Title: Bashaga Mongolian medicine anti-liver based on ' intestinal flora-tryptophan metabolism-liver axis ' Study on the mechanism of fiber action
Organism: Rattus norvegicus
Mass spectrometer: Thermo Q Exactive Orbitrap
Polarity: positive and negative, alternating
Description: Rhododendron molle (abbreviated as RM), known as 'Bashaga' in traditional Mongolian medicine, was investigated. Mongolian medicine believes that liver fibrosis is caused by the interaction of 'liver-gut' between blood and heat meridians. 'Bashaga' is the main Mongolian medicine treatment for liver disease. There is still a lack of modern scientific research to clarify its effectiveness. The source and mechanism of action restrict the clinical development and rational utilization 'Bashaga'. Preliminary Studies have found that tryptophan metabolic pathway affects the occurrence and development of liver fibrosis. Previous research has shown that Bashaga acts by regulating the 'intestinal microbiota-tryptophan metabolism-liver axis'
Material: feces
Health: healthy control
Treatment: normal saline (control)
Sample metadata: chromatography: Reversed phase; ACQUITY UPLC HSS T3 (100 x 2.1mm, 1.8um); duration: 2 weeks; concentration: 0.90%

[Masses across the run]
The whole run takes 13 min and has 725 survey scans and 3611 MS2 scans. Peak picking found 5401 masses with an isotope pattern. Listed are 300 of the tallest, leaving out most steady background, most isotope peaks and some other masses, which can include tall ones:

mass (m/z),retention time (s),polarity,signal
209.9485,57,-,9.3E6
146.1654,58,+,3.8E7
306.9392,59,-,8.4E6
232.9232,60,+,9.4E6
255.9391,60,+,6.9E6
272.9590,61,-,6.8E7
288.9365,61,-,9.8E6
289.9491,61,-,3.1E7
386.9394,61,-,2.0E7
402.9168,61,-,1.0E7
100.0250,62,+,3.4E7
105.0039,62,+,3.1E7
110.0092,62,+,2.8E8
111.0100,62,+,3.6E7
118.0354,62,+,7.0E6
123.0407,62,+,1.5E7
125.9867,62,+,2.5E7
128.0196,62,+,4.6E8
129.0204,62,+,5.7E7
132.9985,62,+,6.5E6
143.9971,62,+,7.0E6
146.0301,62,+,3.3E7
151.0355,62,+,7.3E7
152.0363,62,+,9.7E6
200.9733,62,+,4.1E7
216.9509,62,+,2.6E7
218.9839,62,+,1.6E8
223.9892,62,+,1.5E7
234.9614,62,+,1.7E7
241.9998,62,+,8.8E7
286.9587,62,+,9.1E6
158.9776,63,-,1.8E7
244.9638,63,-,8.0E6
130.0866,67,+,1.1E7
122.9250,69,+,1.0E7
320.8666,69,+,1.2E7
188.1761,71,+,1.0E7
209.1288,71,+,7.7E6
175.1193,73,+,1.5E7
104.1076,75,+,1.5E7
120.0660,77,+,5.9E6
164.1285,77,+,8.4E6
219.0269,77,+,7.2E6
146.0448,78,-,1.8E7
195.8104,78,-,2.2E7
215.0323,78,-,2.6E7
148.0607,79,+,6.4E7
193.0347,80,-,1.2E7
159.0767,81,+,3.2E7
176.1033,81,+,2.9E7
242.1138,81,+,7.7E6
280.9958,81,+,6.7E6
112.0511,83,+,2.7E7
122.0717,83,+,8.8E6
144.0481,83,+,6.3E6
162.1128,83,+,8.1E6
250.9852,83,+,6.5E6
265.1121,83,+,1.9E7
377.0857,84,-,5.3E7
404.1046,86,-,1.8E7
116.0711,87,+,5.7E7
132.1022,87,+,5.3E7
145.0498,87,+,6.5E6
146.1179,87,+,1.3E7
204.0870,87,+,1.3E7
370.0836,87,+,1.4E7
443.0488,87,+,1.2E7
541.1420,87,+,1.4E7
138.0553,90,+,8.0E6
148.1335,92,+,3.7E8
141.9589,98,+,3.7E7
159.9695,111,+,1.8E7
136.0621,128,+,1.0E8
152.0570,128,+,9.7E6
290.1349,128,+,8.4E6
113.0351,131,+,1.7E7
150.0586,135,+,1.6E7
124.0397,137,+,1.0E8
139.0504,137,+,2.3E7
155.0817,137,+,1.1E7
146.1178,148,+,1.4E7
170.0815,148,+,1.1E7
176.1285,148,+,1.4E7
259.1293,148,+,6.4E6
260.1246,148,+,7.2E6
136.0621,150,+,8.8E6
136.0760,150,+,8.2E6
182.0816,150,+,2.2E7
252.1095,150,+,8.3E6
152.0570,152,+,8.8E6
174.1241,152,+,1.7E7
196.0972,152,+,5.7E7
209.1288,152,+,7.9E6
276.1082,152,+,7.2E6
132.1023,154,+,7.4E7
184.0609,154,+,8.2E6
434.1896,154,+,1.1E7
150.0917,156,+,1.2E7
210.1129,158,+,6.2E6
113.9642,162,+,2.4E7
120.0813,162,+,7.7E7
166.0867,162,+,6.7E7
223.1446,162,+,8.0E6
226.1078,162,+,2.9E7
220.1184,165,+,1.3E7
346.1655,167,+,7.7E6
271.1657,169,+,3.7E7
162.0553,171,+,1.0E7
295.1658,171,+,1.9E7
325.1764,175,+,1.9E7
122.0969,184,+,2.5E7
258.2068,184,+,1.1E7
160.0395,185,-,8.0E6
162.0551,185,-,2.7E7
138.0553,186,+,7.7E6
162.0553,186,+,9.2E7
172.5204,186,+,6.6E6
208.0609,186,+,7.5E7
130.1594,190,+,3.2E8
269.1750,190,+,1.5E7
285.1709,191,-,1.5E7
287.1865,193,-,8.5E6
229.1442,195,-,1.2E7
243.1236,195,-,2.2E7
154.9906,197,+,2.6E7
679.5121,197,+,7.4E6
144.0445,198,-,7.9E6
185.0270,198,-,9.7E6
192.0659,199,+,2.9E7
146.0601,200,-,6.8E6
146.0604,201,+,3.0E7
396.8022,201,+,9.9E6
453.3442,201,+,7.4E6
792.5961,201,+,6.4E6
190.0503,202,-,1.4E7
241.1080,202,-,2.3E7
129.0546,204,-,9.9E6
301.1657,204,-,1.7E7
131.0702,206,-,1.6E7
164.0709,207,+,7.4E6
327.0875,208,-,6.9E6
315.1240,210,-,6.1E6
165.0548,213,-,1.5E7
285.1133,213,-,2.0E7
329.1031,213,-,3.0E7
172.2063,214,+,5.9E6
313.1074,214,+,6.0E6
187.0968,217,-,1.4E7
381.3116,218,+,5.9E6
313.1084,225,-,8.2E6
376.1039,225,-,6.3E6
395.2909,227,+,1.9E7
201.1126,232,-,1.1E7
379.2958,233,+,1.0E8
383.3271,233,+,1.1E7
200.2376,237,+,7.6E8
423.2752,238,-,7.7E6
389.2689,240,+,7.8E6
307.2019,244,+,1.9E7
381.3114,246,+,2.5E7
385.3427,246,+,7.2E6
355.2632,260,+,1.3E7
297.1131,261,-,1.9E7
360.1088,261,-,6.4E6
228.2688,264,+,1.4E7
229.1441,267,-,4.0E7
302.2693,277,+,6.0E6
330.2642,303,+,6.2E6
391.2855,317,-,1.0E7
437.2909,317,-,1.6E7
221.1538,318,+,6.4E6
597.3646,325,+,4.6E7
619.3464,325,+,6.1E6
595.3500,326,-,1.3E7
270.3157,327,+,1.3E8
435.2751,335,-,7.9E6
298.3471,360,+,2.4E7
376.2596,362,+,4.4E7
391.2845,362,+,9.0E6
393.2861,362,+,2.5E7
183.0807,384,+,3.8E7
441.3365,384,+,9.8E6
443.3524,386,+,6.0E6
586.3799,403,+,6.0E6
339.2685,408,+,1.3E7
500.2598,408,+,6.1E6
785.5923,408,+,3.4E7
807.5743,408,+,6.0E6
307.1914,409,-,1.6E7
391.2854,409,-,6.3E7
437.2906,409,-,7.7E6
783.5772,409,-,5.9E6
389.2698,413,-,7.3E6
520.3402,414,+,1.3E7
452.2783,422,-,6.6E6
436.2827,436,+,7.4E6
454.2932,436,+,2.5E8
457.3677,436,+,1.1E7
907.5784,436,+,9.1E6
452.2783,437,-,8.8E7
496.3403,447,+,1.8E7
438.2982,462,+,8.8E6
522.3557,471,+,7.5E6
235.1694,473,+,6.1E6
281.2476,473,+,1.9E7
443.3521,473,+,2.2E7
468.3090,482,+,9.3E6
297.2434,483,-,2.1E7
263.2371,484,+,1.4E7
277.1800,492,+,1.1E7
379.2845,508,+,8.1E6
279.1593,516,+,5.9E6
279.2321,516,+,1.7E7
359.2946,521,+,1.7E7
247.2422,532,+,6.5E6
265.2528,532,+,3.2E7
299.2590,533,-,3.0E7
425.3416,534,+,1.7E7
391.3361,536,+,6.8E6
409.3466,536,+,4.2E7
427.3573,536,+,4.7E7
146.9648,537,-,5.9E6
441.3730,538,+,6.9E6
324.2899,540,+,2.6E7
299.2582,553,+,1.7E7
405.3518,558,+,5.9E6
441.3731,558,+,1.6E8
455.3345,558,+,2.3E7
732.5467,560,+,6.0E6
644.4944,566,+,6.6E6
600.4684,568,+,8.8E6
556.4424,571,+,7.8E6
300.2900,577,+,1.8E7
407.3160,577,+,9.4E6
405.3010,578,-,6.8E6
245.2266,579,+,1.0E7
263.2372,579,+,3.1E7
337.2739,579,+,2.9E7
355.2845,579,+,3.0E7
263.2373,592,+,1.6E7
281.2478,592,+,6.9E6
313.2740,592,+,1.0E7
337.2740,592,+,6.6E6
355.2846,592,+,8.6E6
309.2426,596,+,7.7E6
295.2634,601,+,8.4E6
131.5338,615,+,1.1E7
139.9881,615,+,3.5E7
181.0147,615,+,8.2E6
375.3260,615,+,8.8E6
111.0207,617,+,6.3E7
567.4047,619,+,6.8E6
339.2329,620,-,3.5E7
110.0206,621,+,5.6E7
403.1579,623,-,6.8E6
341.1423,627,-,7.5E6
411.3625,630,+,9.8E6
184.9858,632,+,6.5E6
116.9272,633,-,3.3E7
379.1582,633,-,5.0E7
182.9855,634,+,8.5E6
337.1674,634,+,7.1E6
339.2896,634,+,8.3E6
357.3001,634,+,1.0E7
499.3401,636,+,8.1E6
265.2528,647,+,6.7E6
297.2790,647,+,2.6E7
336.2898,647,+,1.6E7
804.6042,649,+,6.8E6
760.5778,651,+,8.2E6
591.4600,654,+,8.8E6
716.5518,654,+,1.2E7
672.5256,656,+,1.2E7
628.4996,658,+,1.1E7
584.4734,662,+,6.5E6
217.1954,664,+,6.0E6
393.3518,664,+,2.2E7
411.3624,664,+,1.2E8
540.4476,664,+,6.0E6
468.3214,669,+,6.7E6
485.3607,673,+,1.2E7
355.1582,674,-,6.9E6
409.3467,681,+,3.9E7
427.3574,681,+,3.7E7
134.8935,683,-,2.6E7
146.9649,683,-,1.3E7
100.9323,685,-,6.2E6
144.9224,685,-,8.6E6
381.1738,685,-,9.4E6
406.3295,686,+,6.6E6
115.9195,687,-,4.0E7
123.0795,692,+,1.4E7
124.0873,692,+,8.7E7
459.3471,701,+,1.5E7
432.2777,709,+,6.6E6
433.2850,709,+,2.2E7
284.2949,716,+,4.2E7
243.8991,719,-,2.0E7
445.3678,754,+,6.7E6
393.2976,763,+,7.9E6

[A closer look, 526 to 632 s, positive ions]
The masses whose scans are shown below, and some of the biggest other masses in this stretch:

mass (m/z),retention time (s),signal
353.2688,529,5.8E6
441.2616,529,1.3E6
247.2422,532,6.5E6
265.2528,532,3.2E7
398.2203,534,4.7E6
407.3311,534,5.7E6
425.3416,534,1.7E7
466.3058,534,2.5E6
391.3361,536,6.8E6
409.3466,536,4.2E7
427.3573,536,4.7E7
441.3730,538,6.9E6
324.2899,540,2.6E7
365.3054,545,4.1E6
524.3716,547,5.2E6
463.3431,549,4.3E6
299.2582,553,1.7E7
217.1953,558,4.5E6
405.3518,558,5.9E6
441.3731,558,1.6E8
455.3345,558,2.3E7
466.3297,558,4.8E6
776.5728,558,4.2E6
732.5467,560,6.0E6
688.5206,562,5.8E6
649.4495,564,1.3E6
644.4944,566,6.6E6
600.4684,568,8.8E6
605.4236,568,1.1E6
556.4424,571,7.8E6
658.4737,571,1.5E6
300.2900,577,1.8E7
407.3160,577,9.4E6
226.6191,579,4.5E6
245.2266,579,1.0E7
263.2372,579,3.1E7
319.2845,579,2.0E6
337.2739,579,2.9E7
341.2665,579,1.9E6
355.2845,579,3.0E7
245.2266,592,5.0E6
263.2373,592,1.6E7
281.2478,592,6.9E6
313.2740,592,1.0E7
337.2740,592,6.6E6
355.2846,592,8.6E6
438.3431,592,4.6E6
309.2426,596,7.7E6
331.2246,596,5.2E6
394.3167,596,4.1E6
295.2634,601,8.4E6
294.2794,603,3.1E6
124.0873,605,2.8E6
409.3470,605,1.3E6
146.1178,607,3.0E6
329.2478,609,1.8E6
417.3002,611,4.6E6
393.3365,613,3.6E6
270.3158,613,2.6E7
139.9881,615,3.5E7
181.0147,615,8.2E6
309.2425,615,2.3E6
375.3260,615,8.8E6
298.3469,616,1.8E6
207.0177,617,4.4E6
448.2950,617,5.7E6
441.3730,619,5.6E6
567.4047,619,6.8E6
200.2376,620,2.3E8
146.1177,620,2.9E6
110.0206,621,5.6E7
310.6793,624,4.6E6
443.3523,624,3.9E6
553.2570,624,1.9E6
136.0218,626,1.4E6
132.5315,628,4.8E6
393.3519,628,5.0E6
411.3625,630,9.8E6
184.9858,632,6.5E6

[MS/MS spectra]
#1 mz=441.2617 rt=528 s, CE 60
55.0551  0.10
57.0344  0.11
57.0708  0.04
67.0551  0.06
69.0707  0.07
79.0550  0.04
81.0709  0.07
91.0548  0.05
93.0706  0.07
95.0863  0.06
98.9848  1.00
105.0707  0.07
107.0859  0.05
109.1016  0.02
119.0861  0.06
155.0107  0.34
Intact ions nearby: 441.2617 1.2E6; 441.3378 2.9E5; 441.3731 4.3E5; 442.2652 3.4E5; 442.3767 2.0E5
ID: Probably LPG O-14:1, C20H41O8P, as [M+H]+.
Fragment ions:
55.0551 C4H7+
57.0344 C3H5O+
57.0708 C4H9+
67.0551 C5H7+
69.0707 C5H9+
79.0550 C6H7+
81.0709 C6H9+
91.0548 C7H7+
93.0706 C7H9+
95.0863 C7H11+
98.9848 H4O4P+
105.0707 C8H9+
107.0859 C8H11+
119.0861 C9H11+
155.0107 C3H8O5P+

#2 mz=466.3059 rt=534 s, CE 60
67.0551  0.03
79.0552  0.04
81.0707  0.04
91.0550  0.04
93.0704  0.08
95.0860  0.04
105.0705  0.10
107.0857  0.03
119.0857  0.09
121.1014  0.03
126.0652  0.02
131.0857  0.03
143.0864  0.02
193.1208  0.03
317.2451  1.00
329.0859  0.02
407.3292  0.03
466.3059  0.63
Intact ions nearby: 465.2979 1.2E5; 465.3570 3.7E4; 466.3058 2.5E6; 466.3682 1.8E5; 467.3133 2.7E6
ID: By mass alone: 119.0857 C9H11+, 105.0705 C8H9+, 93.0704 C7H9+. No confident formula. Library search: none.

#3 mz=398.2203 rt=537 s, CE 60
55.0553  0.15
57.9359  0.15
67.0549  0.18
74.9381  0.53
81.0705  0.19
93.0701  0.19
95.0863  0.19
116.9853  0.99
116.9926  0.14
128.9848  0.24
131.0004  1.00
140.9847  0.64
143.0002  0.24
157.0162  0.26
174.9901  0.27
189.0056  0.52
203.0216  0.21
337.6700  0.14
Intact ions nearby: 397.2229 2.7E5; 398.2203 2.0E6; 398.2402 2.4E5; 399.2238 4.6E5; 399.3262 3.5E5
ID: By mass alone: 95.0863 C7H11+, 93.0701 C7H9+, 81.0705 C6H9+, 67.0549 C5H7+. No confident formula. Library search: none.

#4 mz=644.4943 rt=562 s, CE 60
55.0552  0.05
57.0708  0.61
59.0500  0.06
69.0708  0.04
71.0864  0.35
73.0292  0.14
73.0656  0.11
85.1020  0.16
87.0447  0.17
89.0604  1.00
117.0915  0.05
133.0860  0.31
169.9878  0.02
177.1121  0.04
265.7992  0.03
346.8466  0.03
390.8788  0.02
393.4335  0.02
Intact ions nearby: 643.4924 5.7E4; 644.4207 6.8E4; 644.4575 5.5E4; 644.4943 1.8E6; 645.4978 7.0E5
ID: [M+NH4]+ of C32H66O11; a weak lead is CCCCCCCCCCCCOCCOCCOCCOCCOCCOCCOCCOCCOCCOCCO or something close to it. Class: Organooxygen compounds.
Fragment ions:
55.0552 C4H7+
57.0708 C4H9+
59.0500 C3H7O+
69.0708 C5H9+
71.0864 C5H11+
73.0292 C3H5O2+
73.0656 C4H9O+
85.1020 C6H13+
87.0447 C4H7O2+
89.0604 C4H9O2+
117.0915 C6H13O2+
133.0860 C6H13O3+

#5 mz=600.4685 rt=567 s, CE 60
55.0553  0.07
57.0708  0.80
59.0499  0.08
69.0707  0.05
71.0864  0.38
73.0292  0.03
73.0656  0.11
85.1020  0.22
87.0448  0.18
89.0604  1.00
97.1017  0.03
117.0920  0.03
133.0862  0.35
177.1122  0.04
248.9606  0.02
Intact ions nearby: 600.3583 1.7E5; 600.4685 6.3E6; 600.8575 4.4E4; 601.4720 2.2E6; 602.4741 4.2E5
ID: Neutral formula C30H62O10 ([M+NH4]+); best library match Polidocanol, SMILES CCCCCCCCCCCCOCCOCCOCCOCCOCCOCCOCCOCCOCCO. Branching and double-bond position are not determined by this spectrum. Belongs to Organooxygen compounds.
Fragment ions:
55.0553 C4H7+
57.0708 C4H9+
69.0707 C5H9+
71.0864 C5H11+
73.0656 C4H9O+
85.1020 C6H13+
87.0448 C4H7O2+
89.0604 C4H9O2+
97.1017 C7H13+
117.0920 C6H13O2+
133.0862 C6H13O3+
177.1122 C8H17O4+

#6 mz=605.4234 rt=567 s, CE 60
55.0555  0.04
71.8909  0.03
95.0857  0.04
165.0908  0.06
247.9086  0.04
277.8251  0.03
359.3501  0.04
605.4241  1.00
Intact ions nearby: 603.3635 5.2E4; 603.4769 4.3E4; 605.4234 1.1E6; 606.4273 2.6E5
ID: Comes out with scan 5, and together they fit one molecule, C30H62O10, as [M+NH4]+ there and [M+Na]+ here. The ion is then C30H62NaO10+.

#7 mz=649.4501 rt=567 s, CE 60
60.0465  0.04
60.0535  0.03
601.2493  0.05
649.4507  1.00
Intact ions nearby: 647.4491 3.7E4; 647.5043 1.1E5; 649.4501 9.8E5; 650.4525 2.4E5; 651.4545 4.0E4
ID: Appears at about the same time as scan 4, and the two masses fit one molecule, C32H66O11, as [M+NH4]+ there and [M+Na]+ here. So this ion is probably C32H66NaO11+.

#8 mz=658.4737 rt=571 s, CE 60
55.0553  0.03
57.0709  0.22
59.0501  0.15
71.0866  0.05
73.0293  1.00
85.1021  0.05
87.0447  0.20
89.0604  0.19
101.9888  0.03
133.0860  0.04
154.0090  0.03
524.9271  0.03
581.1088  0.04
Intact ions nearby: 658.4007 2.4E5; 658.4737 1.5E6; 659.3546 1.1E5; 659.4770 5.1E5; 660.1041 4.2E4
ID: Best ion formula, uncertain: C32H68NO12+. The call may need more than this one scan.
Chance of each structure for C32H64O12 [M+NH4]+:
CCCCCCCCCCCCOCCOCCOCCOCCOCCOCCOCCOCCOCCOCC(=O)O 0.06
CCCCCCCCOCCOCCOCCOCCOCCOCCOCCOCCOCCOCC(=O)OC(C)(C)C 0.05
other 0.89
Fragment ions:
57.0709 C4H9+
59.0501 C3H7O+
71.0866 C5H11+
73.0293 C3H5O2+
85.1021 C6H13+
87.0447 C4H7O2+
89.0604 C4H9O2+
133.0860 C6H13O3+

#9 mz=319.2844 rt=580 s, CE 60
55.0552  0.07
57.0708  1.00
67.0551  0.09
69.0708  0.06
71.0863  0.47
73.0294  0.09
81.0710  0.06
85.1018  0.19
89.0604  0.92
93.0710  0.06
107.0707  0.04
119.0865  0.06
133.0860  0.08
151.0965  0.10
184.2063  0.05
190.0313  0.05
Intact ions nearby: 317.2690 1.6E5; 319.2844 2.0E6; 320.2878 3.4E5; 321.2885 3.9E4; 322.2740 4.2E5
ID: [M+H]+ of Triethylene Glycol Monododecyl Ether (C18H38O4); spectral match. CCCCCCCCCCCCOCCOCCOCCO Chain isomers are possible.
Fragment ions:
57.0708 C4H9+
69.0708 C5H9+
71.0863 C5H11+
85.1018 C6H13+
151.0965 C6H15O4+

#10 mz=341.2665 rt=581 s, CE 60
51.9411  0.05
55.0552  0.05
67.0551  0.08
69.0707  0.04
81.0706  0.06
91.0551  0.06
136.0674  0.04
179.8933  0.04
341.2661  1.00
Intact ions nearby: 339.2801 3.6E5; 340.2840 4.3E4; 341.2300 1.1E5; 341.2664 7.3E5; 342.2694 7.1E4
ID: Appears at about the same time as scan 9, and together they fit one molecule, C18H38O4, as [M+H]+ there and [M+Na]+ here. [M+Na]+ of C18H38O4; probably Triethylene Glycol Monododecyl Ether, CCCCCCCCCCCCOCCOCCOCCO or a near isomer. Class: Organooxygen compounds. Another ion of the same compound would help confirm this.
Fragment ions:
55.0552 C4H7+
67.0551 C5H7+
69.0707 C5H9+
81.0706 C6H9+
91.0551 C7H7+
341.2661 C18H38NaO4+ precursor

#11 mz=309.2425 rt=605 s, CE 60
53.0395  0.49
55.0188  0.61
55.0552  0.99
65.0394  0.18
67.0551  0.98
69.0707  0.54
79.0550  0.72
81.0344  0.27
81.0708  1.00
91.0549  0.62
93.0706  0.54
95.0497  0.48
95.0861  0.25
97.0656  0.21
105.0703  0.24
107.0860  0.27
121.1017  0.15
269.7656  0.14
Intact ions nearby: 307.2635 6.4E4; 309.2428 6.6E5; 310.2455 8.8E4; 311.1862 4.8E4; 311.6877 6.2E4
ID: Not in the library, but it fragments like 10-Gingerol (CCCCCCCCCC(O)CC(=O)CCc1ccc(O)c(OC)c1) offset by -42.0106 = -C2H2O. That gives C19H32O3 ([M+H]+). The link is tentative.
Fragment ions:
53.0395 C4H5+
55.0188 C3H3O+
55.0552 C4H7+
65.0394 C5H5+
67.0551 C5H7+
69.0707 C5H9+
79.0550 C6H7+
81.0344 C5H5O+
81.0708 C6H9+
91.0549 C7H7+
93.0706 C7H9+
95.0497 C6H7O+
95.0861 C7H11+
97.0656 C6H9O+
105.0703 C8H9+
107.0860 C8H11+
121.1017 C9H13+

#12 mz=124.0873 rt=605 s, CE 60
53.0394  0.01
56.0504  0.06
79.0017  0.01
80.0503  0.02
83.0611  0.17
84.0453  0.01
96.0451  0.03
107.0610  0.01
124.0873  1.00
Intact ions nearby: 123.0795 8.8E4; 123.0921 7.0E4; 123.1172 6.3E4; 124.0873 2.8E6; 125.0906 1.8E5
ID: The ion is C6H10N3+. Class: Diazines.
Fragment ions:
56.0504 C3H6N+ (C3H4N2 lost)
80.0503 C5H6N+ (CH4N2 lost)
83.0611 C4H7N2+ (C2H3N lost)
107.0610 C6H7N2+ (NH3 lost)
124.0873 C6H10N3+ precursor

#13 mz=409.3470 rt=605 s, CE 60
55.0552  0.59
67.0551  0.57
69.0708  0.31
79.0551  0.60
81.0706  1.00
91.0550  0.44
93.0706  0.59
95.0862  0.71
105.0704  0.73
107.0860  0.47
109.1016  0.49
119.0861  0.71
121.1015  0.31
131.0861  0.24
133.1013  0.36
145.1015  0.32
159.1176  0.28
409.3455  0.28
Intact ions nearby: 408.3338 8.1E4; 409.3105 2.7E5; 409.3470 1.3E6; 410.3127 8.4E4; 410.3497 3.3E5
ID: The ion is C29H45O+.
Fragment ions:
55.0552 C4H7+
67.0551 C5H7+
69.0708 C5H9+
79.0551 C6H7+
81.0706 C6H9+
91.0550 C7H7+
93.0706 C7H9+
95.0862 C7H11+
105.0704 C8H9+
107.0860 C8H11+
109.1016 C8H13+
119.0861 C9H11+
121.1015 C9H13+
131.0861 C10H11+
133.1013 C10H13+
145.1015 C11H13+
159.1176 C12H15+
409.3455 C29H45O+ precursor

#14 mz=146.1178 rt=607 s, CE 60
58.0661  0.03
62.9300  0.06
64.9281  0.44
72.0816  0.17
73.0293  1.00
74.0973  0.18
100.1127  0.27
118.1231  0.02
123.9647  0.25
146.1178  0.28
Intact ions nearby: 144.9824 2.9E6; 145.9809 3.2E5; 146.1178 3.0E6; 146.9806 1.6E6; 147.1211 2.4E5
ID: The ion is C7H16NO2+.
Fragment ions:
72.0816 C4H10N+ (C3H6O2 lost)
73.0293 C3H5O2+ (C4H11N lost)
74.0973 C4H12N+ (C3H4O2 lost)
100.1127 C6H14N+ (CH2O2 lost)
146.1178 C7H16NO2+ precursor

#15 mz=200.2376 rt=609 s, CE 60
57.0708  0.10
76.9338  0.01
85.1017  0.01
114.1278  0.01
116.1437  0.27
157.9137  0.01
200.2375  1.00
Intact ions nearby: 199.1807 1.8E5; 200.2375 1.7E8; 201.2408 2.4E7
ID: The ion is C13H30N+. Class: Organonitrogen compounds.
Fragment ions:
57.0708 C4H9+
85.1017 C6H13+
114.1278 C7H16N+ (C6H14 lost)
116.1437 C7H18N+ (C6H12 lost)
200.2375 C13H30N+ precursor

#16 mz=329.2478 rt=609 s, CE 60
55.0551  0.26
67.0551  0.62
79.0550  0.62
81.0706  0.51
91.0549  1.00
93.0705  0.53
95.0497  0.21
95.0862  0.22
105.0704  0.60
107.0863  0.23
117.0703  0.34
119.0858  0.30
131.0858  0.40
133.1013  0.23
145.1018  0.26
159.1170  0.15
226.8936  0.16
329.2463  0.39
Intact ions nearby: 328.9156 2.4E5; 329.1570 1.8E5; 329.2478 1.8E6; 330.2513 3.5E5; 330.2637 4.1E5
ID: [M+H]+ of C22H32O2. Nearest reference: FA 22:6; the fit is partial. Class: fatty acid.
Fragment ions:
55.0551 C4H7+
67.0551 C5H7+
79.0550 C6H7+
81.0706 C6H9+
91.0549 C7H7+
93.0705 C7H9+
95.0497 C6H7O+
95.0862 C7H11+
105.0704 C8H9+
107.0863 C8H11+
117.0703 C9H9+
119.0858 C9H11+
131.0858 C10H11+
133.1013 C10H13+
145.1018 C11H13+
159.1170 C12H15+
329.2463 C22H33O2+ precursor

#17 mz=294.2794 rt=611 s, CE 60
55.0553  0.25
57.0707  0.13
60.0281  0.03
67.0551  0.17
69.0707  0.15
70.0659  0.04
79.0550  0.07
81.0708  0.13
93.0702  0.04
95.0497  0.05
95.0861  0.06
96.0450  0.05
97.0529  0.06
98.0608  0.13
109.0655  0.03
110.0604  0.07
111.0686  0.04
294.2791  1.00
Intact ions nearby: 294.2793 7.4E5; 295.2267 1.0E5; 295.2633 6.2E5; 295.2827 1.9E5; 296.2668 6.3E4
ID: Likely formula C19H35NO ([M+H]+, ion C19H36NO+).
Fragment ions:
55.0553 C4H7+
57.0707 C4H9+
67.0551 C5H7+
69.0707 C5H9+
70.0659 C4H8N+
79.0550 C6H7+
81.0708 C6H9+
93.0702 C7H9+
95.0497 C6H7O+
95.0861 C7H11+
96.0450 C5H6NO+
98.0608 C5H8NO+
109.0655 C7H9O+
110.0604 C6H8NO+
294.2791 C19H36NO+ precursor

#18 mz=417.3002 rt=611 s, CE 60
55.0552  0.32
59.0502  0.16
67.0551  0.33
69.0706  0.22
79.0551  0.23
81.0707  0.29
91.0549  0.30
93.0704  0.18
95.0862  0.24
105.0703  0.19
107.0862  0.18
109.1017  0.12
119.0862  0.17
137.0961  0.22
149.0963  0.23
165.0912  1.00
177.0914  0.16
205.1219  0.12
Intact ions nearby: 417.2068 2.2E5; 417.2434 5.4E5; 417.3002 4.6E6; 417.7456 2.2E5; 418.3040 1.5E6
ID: The ion is C26H41O4+.
Chance of each structure for C26H40O4 [M+H]+:
CC(C)=CCCC(C)=CCOCCOCC1(C)CCc2c(C)c(O)c(C)c(C)c2O1 0.08
CC(=CCCCCC(C)C(=O)O)CCCC1(C)CCc2c(C)c(O)c(C)c(C)c2O1 0.06
other 0.86
Fragment ions:
55.0552 C4H7+
59.0502 C3H7O+
67.0551 C5H7+
69.0706 C5H9+
79.0551 C6H7+
81.0707 C6H9+
91.0549 C7H7+
93.0704 C7H9+
95.0862 C7H11+
105.0703 C8H9+
107.0862 C8H11+
109.1017 C8H13+
119.0862 C9H11+
137.0961 C9H13O+
149.0963 C10H13O+
165.0912 C10H13O2+
177.0914 C11H13O2+

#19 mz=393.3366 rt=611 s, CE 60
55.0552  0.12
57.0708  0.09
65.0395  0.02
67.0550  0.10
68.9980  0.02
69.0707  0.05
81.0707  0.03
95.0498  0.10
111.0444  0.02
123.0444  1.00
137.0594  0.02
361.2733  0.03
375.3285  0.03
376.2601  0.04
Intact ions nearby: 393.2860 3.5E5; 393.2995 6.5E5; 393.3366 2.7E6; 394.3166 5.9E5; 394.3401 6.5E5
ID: Likely formula C25H44O3 ([M+H]+, ion C25H45O3+).
Chance of each structure for C25H44O3 [M+H]+:
5-(2-hydroxynonadecyl)benzene-1,3-diol, CCCCCCCCCCCCCCCCCC(O)Cc1cc(O)cc(O)c1 (in silico) 0.10
other 0.90
Fragment ions:
55.0552 C4H7+
57.0708 C4H9+
67.0550 C5H7+
69.0707 C5H9+
95.0498 C6H7O+
123.0444 C7H7O2+

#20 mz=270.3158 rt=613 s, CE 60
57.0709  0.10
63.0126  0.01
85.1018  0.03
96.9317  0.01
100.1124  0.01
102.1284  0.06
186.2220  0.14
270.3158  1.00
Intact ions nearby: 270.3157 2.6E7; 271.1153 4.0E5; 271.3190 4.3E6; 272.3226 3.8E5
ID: The ion is C18H40N+. Class: Organonitrogen compounds.
Fragment ions:
57.0709 C4H9+
85.1018 C6H13+
100.1124 C6H14N+
102.1284 C6H16N+
186.2220 C12H28N+ (C6H12 lost)
270.3158 C18H40N+ precursor

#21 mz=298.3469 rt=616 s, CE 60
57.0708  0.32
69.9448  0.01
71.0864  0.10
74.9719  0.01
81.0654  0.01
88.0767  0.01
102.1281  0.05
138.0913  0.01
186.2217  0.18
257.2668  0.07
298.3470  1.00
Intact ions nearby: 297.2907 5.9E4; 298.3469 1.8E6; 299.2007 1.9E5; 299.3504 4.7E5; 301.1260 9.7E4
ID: The ion is C20H44N+. Class: Organonitrogen compounds.
Fragment ions:
57.0708 C4H9+
71.0864 C5H11+
102.1281 C6H16N+
186.2217 C12H28N+
298.3470 C20H44N+ precursor

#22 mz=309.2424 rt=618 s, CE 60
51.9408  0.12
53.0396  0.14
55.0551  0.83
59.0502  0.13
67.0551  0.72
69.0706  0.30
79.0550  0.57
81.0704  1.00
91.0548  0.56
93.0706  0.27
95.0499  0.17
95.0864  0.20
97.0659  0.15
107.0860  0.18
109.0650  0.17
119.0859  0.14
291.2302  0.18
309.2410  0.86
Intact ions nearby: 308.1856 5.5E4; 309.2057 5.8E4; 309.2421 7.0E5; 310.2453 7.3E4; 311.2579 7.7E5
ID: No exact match. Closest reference: 10-Gingerol, CCCCCCCCCC(O)CC(=O)CCc1ccc(O)c(OC)c1 ([M+H]+ 351.2530), shifted by -42.0106 (-C2H2O). That gives C19H32O3 ([M+H]+). The formula is firmer than the structure.
Fragment ions:
53.0396 C4H5+
55.0551 C4H7+
59.0502 C3H7O+
67.0551 C5H7+
69.0706 C5H9+
79.0550 C6H7+
81.0704 C6H9+
91.0548 C7H7+
93.0706 C7H9+
95.0499 C6H7O+
95.0864 C7H11+
97.0659 C6H9O+
107.0860 C8H11+
109.0650 C7H9O+
119.0859 C9H11+
309.2410 C19H33O3+ precursor

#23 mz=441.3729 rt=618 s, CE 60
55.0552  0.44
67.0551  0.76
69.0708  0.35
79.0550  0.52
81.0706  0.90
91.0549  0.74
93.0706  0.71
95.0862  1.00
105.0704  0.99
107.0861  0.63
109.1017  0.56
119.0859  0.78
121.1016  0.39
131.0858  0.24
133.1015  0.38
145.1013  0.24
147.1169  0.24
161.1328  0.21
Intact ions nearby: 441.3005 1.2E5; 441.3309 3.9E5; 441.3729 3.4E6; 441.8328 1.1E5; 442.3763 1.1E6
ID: Likely formula C30H48O2 ([M+H]+, ion C30H49O2+). Class: Prenol lipids.
Chance of each structure for C30H48O2 [M+H]+:
Soyaspongenol C, CC1(C)C=CC2(C)CCC3(C)C(=CCC4C5(C)CCC(O)C(C)(CO)C5CCC43C)C2C1 0.08
betulone, C=C(C)C1CCC2(CO)CCC3(C)C(CCC4C5(C)CCC(=O)C(C)(C)C5CCC43C)C12 0.08
allobetulone, CC1(C)CCC23CCC4(C)C(CCC5C6(C)CCC(=O)C(C)(C)C6CCC54C)C2C1OC3 0.06
other 0.78
Fragment ions:
55.0552 C4H7+
67.0551 C5H7+
69.0708 C5H9+
79.0550 C6H7+
81.0706 C6H9+
91.0549 C7H7+
93.0706 C7H9+
95.0862 C7H11+
105.0704 C8H9+
107.0861 C8H11+
109.1017 C8H13+
119.0859 C9H11+
121.1016 C9H13+
131.0858 C10H11+
133.1015 C10H13+
145.1013 C11H13+
147.1169 C11H15+
161.1328 C12H17+

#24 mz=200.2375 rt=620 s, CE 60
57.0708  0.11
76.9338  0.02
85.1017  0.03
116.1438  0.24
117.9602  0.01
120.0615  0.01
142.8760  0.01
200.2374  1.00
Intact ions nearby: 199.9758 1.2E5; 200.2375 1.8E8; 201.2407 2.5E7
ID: The ion is C13H30N+. Class: Organonitrogen compounds.
Fragment ions:
57.0708 C4H9+
85.1017 C6H13+
116.1438 C7H18N+ (C6H12 lost)
200.2374 C13H30N+ precursor

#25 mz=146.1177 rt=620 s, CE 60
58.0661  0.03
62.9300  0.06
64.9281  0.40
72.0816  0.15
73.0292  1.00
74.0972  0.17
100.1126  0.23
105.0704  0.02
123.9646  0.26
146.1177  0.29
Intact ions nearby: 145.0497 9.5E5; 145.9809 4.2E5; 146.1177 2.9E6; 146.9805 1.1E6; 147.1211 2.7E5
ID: The ion is C7H16NO2+.
Fragment ions:
72.0816 C4H10N+ (C3H6O2 lost)
73.0292 C3H5O2+ (C4H11N lost)
74.0972 C4H12N+ (C3H4O2 lost)
100.1126 C6H14N+ (CH2O2 lost)
146.1177 C7H16NO2+ precursor

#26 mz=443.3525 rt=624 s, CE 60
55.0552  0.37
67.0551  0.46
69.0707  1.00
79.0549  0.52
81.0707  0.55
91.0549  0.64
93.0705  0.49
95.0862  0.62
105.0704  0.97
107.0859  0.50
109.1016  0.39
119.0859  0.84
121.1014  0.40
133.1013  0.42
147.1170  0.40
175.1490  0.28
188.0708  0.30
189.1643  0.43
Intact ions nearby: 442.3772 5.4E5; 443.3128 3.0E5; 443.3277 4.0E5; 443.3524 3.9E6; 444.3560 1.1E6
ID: The ion is C29H47O3+.
Fragment ions:
55.0552 C4H7+
67.0551 C5H7+
69.0707 C5H9+
79.0549 C6H7+
81.0707 C6H9+
91.0549 C7H7+
93.0705 C7H9+
95.0862 C7H11+
105.0704 C8H9+
107.0859 C8H11+
109.1016 C8H13+
119.0859 C9H11+
121.1014 C9H13+
133.1013 C10H13+
147.1170 C11H15+
175.1490 C13H19+
189.1643 C14H21+

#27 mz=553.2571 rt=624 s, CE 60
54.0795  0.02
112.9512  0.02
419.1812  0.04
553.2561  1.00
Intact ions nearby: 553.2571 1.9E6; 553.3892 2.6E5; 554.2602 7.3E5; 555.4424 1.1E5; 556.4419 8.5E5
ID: Best ion formula, uncertain: C33H38NaO6+.

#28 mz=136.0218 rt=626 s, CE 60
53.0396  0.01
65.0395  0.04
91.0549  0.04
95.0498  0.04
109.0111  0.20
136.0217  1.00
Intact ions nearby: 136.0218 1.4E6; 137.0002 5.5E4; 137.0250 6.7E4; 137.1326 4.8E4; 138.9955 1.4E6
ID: The ion is C7H6NS+. Class: Benzothiazoles.
Fragment ions:
65.0395 C5H5+ (C2HNS lost)
109.0111 C6H5S+ (HCN lost)
136.0217 C7H6NS+ precursor

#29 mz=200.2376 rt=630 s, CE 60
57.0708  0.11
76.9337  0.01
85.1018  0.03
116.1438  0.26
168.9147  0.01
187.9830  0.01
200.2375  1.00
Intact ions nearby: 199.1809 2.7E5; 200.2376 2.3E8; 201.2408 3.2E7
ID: The ion is C13H30N+. Class: Organonitrogen compounds.
Fragment ions:
57.0708 C4H9+
85.1018 C6H13+
116.1438 C7H18N+ (C6H12 lost)
200.2375 C13H30N+ precursor

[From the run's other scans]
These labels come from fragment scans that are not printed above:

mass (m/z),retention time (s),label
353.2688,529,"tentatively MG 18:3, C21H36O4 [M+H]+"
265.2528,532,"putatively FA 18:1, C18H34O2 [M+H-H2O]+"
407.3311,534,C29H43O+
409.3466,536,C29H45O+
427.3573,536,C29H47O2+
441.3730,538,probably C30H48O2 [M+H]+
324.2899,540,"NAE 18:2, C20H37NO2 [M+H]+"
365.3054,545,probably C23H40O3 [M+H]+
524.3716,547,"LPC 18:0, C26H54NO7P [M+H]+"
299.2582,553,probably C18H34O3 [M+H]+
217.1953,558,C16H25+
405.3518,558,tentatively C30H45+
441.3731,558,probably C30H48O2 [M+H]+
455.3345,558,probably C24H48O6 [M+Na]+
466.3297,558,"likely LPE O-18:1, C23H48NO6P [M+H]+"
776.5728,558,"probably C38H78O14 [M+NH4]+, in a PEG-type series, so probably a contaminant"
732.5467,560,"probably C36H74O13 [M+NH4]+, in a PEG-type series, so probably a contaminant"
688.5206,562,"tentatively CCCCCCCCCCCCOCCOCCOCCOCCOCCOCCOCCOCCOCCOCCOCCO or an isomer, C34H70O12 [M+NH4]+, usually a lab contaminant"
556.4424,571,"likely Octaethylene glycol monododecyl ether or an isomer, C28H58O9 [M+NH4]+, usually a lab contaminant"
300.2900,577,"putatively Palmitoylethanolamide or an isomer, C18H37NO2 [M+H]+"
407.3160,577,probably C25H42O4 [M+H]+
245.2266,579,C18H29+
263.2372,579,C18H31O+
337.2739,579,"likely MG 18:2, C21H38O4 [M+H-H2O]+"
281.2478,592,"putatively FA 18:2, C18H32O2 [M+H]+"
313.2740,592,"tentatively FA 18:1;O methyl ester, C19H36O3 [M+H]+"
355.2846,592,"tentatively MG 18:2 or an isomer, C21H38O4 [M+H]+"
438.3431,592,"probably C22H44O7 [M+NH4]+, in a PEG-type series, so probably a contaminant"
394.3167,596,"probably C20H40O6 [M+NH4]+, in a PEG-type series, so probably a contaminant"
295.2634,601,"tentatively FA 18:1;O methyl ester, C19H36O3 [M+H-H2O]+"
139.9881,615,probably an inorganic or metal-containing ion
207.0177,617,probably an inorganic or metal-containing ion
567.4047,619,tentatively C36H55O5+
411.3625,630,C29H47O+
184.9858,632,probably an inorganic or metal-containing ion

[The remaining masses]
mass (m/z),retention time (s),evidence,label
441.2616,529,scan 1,"likely LPG O-14:1, C20H41O8P [M+H]+"
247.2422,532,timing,probably [M+H-2H2O]+ of the molecule that gives 265.2528 (putatively FA 18:1)
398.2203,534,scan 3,unknown
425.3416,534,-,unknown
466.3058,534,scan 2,unknown
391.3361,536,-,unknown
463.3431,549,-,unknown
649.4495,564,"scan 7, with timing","probably [M+Na]+ of the molecule that gives 644.4944 (tentatively CCCCCCCCCCCCOCCOCCOCCOCCOCCOCCOCCOCCOCCOCCO or an isomer), usually a lab contaminant"
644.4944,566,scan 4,"tentatively CCCCCCCCCCCCOCCOCCOCCOCCOCCOCCOCCOCCOCCOCCO or an isomer, C32H66O11 [M+NH4]+, usually a lab contaminant"
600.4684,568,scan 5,"putatively Polidocanol or an isomer, C30H62O10 [M+NH4]+, usually a lab contaminant"
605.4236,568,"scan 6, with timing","probably [M+Na]+ of the molecule that gives 600.4684 (putatively Polidocanol or an isomer), usually a lab contaminant"
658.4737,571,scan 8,"tentatively C32H68NO12+, in a PEG-type series, so probably a contaminant"
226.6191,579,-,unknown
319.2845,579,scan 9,"putatively Triethylene Glycol Monododecyl Ether or an isomer, C18H38O4 [M+H]+, usually a lab contaminant"
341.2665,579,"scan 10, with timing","probably [M+Na]+ of the molecule that gives 319.2845 (putatively Triethylene Glycol Monododecyl Ether or an isomer), usually a lab contaminant"
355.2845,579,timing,probably [M+H]+ of the molecule that gives 337.2739 (likely MG 18:2)
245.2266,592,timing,probably [M+H-2H2O]+ of the molecule that gives 281.2478 (putatively FA 18:2)
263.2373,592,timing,probably [M+H-H2O]+ of the molecule that gives 281.2478 (putatively FA 18:2)
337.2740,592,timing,probably [M+H-H2O]+ of the molecule that gives 355.2846 (tentatively MG 18:2 or an isomer)
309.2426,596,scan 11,probably C19H32O3 [M+H]+
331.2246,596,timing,probably [M+Na]+ of the molecule that gives 309.2426 (C19H32O3)
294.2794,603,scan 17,probably C19H35NO [M+H]+
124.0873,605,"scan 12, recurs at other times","C6H10N3+ (perhaps background, or a peak's tail)"
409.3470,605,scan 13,C29H45O+
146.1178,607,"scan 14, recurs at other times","C7H16NO2+ (perhaps background, or a peak's tail)"
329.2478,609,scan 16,"tentatively FA 22:6 or an isomer, C22H32O2 [M+H]+"
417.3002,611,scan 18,C26H41O4+
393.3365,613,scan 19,probably C25H44O3 [M+H]+
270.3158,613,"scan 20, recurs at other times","C18H40N+ (perhaps background, or a peak's tail)"
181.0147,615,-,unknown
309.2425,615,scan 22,probably C19H32O3 [M+H]+
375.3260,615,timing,probably [M+H-H2O]+ of the molecule that gives 393.3365 (C25H44O3)
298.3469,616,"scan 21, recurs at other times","C20H44N+ (perhaps background, or a peak's tail)"
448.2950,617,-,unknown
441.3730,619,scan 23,probably C30H48O2 [M+H]+
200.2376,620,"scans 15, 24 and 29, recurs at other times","C13H30N+ (perhaps background, or a peak's tail)"
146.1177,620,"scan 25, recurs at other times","C7H16NO2+ (perhaps background, or a peak's tail)"
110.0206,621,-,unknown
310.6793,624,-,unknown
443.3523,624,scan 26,C29H47O3+
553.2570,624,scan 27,tentatively C33H38NaO6+
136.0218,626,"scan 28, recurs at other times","C7H6NS+ (perhaps background, or a peak's tail)"
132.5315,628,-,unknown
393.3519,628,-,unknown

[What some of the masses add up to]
- At 532 s, 2 masses probably come from one molecule, putatively FA 18:1 (C18H34O2): 265.2528 [M+H-H2O]+ and 247.2422 [M+H-2H2O]+.
- At 566 s, 2 masses probably come from one molecule, tentatively CCCCCCCCCCCCOCCOCCOCCOCCOCCOCCOCCOCCOCCOCCO or an isomer (C32H66O11), usually a lab contaminant: 644.4944 [M+NH4]+ and 649.4495 [M+Na]+.
- At 568 s, 2 masses probably come from one molecule, putatively Polidocanol or an isomer (C30H62O10), usually a lab contaminant: 600.4684 [M+NH4]+ and 605.4236 [M+Na]+.
- At 579 s, 2 masses probably come from one molecule, putatively Triethylene Glycol Monododecyl Ether or an isomer (C18H38O4), usually a lab contaminant: 319.2845 [M+H]+ and 341.2665 [M+Na]+.
- At 579 s, 2 masses probably come from one molecule, likely MG 18:2 (C21H38O4): 337.2739 [M+H-H2O]+ and 355.2845 [M+H]+.
- At 592 s, 3 masses probably come from one molecule, putatively FA 18:2 (C18H32O2): 281.2478 [M+H]+, 263.2373 [M+H-H2O]+ and 245.2266 [M+H-2H2O]+.
- At 592 s, 2 masses probably come from one molecule, tentatively MG 18:2 or an isomer (C21H38O4): 355.2846 [M+H]+ and 337.2740 [M+H-H2O]+.
- At 596 s, 2 masses probably come from one molecule, C19H32O3: 309.2426 [M+H]+ and 331.2246 [M+Na]+.
- At 613 s, 2 masses probably come from one molecule, C25H44O3: 393.3365 [M+H]+ and 375.3260 [M+H-H2O]+.